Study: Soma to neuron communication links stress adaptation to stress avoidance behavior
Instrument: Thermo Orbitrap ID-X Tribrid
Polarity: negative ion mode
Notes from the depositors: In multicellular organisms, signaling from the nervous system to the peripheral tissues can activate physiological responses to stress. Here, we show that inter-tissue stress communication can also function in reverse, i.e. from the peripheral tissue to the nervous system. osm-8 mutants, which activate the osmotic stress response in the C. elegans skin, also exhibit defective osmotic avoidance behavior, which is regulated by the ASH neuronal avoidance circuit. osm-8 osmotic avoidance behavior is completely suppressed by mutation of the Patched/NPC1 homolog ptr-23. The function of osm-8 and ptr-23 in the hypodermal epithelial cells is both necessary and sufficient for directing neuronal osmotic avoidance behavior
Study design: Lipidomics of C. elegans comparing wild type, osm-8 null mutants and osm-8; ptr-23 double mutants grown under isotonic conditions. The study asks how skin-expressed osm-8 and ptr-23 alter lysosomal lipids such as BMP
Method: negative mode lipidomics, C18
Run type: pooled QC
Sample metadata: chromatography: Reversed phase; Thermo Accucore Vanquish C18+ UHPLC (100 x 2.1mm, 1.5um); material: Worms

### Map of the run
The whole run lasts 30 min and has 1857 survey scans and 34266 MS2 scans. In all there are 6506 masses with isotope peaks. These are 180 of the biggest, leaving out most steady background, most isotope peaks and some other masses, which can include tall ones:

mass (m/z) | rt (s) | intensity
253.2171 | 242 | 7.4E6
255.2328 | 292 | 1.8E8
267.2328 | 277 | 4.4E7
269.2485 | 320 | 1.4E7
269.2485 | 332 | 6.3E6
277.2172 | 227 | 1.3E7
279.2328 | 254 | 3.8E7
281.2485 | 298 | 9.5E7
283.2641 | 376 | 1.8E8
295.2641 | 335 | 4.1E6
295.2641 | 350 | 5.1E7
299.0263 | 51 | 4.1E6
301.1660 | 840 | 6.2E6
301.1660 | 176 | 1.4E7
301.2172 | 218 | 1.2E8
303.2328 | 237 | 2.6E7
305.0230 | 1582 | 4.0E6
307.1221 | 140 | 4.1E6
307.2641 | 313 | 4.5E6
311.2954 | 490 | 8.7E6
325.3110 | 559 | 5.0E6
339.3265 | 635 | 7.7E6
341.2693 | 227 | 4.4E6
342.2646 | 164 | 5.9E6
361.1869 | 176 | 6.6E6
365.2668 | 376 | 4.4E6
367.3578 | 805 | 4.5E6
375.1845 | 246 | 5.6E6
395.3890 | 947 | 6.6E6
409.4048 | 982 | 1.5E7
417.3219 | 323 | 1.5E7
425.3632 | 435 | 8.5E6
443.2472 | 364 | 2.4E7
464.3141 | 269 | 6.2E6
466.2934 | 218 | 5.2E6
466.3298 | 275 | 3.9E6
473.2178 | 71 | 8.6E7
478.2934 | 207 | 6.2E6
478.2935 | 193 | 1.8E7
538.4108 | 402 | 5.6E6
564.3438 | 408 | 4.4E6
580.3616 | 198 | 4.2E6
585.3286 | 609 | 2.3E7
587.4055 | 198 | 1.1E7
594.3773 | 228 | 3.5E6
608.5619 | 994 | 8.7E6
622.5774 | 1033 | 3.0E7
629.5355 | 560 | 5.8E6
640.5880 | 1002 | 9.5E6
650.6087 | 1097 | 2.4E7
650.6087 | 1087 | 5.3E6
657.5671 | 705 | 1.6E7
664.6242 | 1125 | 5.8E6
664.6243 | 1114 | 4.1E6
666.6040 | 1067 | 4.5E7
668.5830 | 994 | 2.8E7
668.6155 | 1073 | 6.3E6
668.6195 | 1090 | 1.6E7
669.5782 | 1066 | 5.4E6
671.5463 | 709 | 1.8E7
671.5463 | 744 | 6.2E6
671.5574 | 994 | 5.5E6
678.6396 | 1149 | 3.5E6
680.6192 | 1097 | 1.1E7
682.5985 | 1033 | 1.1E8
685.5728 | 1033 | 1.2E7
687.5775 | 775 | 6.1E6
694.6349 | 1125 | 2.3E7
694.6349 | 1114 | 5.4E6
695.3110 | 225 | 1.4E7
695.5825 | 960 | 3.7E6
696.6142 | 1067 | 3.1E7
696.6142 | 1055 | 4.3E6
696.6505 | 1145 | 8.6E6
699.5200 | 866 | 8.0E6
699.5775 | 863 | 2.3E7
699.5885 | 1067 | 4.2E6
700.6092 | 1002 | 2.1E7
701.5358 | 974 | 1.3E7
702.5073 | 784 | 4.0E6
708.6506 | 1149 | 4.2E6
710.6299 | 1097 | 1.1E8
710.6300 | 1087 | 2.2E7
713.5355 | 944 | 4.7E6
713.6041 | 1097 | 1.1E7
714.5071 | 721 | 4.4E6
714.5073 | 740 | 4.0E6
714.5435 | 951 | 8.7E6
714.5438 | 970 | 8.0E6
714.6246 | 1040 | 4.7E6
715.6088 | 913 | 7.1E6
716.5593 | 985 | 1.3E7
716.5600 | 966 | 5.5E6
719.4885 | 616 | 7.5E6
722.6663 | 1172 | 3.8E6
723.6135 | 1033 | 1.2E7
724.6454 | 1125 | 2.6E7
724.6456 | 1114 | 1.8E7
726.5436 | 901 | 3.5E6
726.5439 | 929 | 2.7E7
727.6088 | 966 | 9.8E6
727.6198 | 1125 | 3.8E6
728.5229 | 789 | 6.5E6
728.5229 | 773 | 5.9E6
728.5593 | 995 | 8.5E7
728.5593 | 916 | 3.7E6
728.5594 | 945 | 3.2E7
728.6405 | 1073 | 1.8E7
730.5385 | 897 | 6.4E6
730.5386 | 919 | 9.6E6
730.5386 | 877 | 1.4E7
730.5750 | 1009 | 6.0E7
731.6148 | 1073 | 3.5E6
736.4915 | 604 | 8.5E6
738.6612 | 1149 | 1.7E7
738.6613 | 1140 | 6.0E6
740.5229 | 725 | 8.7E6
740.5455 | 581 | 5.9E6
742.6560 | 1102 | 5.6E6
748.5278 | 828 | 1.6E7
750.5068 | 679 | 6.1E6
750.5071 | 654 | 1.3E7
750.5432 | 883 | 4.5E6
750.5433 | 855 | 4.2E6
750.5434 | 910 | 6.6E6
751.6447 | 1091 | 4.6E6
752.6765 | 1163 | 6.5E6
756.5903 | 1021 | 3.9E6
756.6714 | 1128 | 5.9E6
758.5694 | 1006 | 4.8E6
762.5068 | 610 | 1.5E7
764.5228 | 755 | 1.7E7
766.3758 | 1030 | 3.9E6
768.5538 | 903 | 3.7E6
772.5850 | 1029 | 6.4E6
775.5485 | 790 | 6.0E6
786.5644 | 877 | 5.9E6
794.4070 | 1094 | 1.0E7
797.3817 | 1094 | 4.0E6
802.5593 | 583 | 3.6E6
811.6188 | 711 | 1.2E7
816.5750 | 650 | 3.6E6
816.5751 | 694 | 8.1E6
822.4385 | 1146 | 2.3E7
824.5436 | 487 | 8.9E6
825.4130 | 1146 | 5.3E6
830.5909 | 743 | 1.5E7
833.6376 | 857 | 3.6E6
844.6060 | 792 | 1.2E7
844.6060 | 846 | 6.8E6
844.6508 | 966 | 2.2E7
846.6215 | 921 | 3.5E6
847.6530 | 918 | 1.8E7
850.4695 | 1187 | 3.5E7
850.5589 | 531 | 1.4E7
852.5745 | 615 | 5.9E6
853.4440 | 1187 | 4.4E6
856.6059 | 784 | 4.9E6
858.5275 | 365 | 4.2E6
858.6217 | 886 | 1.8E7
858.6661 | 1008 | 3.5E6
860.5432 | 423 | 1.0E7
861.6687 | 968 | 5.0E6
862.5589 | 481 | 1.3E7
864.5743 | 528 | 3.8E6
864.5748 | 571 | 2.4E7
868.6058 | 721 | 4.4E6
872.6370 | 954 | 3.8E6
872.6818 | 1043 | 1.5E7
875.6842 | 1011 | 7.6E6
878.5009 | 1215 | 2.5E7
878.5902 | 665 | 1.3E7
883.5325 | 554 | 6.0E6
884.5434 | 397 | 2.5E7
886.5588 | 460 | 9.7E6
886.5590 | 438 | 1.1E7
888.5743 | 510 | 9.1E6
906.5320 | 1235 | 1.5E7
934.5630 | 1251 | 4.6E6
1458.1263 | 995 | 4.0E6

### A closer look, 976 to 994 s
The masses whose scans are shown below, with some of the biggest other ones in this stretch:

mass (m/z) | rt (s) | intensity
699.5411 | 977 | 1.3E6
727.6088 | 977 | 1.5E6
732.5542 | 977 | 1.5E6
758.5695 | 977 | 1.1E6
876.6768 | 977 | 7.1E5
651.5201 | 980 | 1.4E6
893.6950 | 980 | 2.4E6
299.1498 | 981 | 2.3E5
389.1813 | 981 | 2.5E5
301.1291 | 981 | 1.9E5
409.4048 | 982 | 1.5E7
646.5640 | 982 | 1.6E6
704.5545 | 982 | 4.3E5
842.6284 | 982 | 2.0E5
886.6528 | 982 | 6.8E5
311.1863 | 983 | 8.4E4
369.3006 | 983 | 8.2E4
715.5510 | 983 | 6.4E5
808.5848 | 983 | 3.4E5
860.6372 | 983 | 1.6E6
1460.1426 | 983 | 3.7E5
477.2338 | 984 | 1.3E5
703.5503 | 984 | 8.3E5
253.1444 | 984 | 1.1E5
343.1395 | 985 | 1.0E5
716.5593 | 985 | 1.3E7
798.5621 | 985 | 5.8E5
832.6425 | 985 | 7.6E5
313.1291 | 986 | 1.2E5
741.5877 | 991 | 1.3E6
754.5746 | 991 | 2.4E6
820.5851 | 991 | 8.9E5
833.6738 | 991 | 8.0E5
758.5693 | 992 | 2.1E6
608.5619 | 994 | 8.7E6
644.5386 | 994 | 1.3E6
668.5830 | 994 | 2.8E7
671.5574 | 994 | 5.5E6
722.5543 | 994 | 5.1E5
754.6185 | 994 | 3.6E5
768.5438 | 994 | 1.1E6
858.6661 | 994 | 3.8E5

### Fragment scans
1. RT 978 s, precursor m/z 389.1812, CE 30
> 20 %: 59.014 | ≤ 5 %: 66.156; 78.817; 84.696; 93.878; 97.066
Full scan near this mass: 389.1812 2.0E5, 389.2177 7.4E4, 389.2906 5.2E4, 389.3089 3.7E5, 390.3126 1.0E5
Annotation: Ion formula C18H29O9-; adduct and structure open. (p = 0.90) The spectrum may be mixed.
Annotated peaks:
- m/z 59.014 C2H3O2-

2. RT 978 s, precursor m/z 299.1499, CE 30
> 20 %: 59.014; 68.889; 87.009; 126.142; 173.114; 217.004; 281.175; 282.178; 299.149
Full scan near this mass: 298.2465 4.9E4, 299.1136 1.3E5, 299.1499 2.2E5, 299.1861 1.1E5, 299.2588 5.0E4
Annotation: Ion formula C15H23O6-; adduct and structure open. A better scan would help confirm this. The spectrum may be mixed.

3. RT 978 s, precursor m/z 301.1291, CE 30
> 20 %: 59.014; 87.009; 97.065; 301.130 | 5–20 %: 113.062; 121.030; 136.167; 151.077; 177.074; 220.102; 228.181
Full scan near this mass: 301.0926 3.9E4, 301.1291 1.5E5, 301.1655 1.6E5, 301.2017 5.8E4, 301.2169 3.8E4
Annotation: Tentative composition C14H21O7-. (p = 0.68) The spectrum may be mixed.
Annotated peaks:
- m/z 301.130 C14H21O7- precursor
- m/z 151.077 C9H11O2-
- m/z 121.030 C7H5O2-
- m/z 113.062 C6H9O2-
- m/z 97.065 C6H9O-
- m/z 87.009 C3H3O3-
- m/z 59.014 C2H3O2-

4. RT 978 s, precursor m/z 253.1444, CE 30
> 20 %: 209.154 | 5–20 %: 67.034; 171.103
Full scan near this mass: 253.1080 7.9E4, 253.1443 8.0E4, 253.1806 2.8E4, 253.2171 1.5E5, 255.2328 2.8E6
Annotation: Ion C14H21O4-, likely [M-H]- of C14H22O4; structure open. (p = 0.84) The spectrum may be mixed.
Chance of each structure for C14H22O4 [M-H]-:
- C=C1C(=O)OC(CCCCCCCC)C1C(=O)O, p=26%
- 4-methyl-2-octyl-5-oxo-2H-furan-3-carboxylic acid, CCCCCCCCC1OC(=O)C(C)=C1C(=O)O, p=5%
- something else, p=69%
Annotated peaks:
- m/z 209.154 C13H21O2-
- m/z 171.103 C9H15O3-

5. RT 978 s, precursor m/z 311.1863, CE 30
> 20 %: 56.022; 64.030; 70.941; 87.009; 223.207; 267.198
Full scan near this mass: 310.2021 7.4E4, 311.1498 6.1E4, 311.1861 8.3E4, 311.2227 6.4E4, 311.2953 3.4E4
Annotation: Ion formula C17H27O5-; adduct and structure open. A better scan would help confirm this. The spectrum may be mixed.

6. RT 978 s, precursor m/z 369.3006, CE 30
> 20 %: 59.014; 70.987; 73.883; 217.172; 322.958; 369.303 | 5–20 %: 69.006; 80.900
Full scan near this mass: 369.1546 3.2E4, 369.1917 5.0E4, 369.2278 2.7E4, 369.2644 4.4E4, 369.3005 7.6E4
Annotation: Tentative composition C22H41O4-. The spectrum may be mixed.

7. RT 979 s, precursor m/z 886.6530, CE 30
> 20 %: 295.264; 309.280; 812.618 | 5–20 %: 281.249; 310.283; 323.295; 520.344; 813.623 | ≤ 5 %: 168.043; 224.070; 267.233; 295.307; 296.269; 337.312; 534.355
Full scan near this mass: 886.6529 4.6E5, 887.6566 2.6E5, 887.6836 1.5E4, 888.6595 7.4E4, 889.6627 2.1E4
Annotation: Fragments are those of a phosphatidylcholine. Mass fits PC 19:1_20:1, C47H90NO8P, as [M+CH3COO]-.
Annotated peaks:
- m/z 812.618 C46H87NO8P-
- m/z 323.295 C21H39O2-
- m/z 309.280 C20H37O2-
- m/z 295.264 C19H35O2-
- m/z 281.249 C18H33O2-
- m/z 267.233 C17H31O2-
- m/z 168.043 C4H11NO4P-

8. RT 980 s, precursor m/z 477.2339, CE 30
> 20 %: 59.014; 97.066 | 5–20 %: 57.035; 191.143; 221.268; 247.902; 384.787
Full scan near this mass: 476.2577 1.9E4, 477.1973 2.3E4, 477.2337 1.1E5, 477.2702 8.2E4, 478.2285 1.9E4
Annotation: Tentative composition C22H37O11-. (p = 0.57) The spectrum may be mixed.
Annotated peaks:
- m/z 97.066 C6H9O-
- m/z 59.014 C2H3O2-
- m/z 57.035 C3H5O-

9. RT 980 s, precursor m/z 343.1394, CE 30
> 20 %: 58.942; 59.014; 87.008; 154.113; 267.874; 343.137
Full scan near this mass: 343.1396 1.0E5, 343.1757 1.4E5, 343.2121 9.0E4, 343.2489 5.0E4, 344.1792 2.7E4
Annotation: Tentative composition C16H23O8-. (p = 0.77) The spectrum may be mixed.
Annotated peaks:
- m/z 343.137 C16H23O8- precursor
- m/z 87.008 C3H3O3-
- m/z 59.014 C2H3O2-

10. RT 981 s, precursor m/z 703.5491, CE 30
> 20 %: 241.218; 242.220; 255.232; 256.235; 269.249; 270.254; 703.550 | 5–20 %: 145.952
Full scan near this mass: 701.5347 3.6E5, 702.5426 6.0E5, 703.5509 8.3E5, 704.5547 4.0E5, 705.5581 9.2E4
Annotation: A weak lead: PE O-34:1, C39H78NO7P, [M-H]-. What was isolated is the M+1 isotope of that ion. (p = 0.67)

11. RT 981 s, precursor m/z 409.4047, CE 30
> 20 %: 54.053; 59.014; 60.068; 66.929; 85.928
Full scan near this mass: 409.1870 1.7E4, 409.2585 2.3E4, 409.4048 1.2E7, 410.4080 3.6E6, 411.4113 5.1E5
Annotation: Tentative composition C27H53O2-. Much of the strong signal is not assigned to this ion.

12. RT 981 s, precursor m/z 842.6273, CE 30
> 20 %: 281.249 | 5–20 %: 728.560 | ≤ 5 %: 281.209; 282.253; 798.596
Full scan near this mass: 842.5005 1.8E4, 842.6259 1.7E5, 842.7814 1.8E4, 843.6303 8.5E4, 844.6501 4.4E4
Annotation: Tentative composition C47H89NO9P-. Another ion of the same compound would help confirm this. (p = 0.52).
Annotated peaks:
- m/z 728.560 C41H79NO7P-
- m/z 281.249 C18H33O2-

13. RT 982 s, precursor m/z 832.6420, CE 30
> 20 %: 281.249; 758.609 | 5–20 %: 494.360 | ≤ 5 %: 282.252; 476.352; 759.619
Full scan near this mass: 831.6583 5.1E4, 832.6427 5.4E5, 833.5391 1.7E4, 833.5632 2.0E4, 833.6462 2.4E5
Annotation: Ion C46H91NO9P-, likely [M+CH3COO]- of C44H88NO7P; structure open. (p = 0.96).
Annotated peaks:
- m/z 758.609 C43H85NO7P-
- m/z 281.249 C18H33O2-

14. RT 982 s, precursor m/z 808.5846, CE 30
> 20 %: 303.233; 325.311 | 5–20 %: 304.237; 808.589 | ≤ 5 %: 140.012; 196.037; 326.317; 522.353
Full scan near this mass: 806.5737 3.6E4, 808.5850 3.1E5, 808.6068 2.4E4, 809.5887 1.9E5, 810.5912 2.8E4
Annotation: Fragments are those of a phosphatidylethanolamine. Mass fits PE 20:4_21:0, C46H84NO8P, as [M-H]-.
Annotated peaks:
- m/z 808.589 C46H83NO8P- precursor
- m/z 325.311 C21H41O2-
- m/z 303.233 C20H31O2-
- m/z 140.012 C2H7NO4P-

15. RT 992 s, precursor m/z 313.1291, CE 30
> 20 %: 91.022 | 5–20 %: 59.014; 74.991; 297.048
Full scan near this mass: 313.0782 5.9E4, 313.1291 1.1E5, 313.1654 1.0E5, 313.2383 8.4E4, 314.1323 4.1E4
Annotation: Ion formula C15H21O7-; adduct and structure open. Another ion of the same compound would help confirm this. Much of the strong signal is not assigned to this ion. The spectrum may be mixed.

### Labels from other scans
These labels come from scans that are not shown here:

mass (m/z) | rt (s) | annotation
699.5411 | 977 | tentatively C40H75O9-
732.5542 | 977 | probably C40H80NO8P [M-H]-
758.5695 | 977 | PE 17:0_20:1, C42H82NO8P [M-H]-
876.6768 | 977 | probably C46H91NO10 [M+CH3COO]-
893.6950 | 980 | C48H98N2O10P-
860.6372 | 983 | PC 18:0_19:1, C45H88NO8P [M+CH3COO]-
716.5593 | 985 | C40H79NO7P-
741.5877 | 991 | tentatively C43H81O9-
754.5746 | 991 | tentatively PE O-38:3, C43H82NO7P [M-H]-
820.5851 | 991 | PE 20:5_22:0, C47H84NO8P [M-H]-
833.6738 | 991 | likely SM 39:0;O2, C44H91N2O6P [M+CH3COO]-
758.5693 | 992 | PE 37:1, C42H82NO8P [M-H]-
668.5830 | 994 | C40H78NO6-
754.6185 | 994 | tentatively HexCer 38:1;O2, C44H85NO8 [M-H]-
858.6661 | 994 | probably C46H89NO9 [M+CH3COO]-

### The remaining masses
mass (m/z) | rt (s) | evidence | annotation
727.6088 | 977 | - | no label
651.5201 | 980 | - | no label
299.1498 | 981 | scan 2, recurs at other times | probably C15H23O6- (the spectrum may be mixed) (perhaps background, or a peak's tail)
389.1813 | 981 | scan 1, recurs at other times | C18H29O9- (the spectrum may be mixed) (perhaps background, or a peak's tail)
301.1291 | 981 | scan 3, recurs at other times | tentatively C14H21O7- (the spectrum may be mixed) (perhaps background, or a peak's tail)
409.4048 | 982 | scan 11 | tentatively C27H53O2- (the spectrum may be mixed)
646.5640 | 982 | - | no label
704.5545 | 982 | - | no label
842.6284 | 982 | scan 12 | tentatively C47H89NO9P-
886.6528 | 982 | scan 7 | PC 19:1_20:1, C47H90NO8P [M+CH3COO]-
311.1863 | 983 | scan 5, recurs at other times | probably C17H27O5- (the spectrum may be mixed) (perhaps background, or a peak's tail)
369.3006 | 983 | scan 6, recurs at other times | tentatively C22H41O4- (the spectrum may be mixed) (perhaps background, or a peak's tail)
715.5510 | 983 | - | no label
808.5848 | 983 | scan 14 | PE 20:4_21:0, C46H84NO8P [M-H]-
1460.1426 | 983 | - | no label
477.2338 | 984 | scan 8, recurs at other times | tentatively C22H37O11- (the spectrum may be mixed) (perhaps background, or a peak's tail)
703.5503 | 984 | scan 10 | perhaps an isotope peak of C39H77NO7P-
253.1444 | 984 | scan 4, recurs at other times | probably C14H22O4 [M-H]- (the spectrum may be mixed) (perhaps background, or a peak's tail)
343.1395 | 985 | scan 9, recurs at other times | tentatively C16H23O8- (the spectrum may be mixed) (perhaps background, or a peak's tail)
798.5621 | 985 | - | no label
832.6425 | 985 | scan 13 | probably C44H88NO7P [M+CH3COO]-
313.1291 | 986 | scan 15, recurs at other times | probably C15H21O7- (the spectrum may be mixed) (perhaps background, or a peak's tail)
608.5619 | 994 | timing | probably [M-H]- of the molecule that gives 668.5830 (C38H75NO4)
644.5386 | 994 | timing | probably [M+Cl]- of the molecule that gives 668.5830 (C38H75NO4)
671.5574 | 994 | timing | probably [M+NO3]- of the molecule that gives 668.5830 (C38H75NO4)
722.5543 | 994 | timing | probably [M+CF3COO]- of the molecule that gives 668.5830 (C38H75NO4)
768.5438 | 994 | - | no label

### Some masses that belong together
- At 994 s, 5 masses probably come from one molecule, C38H75NO4: 668.5830 [M+CH3COO]-, 608.5619 [M-H]-, 644.5386 [M+Cl]-, 671.5574 [M+NO3]- and 722.5543 [M+CF3COO]-.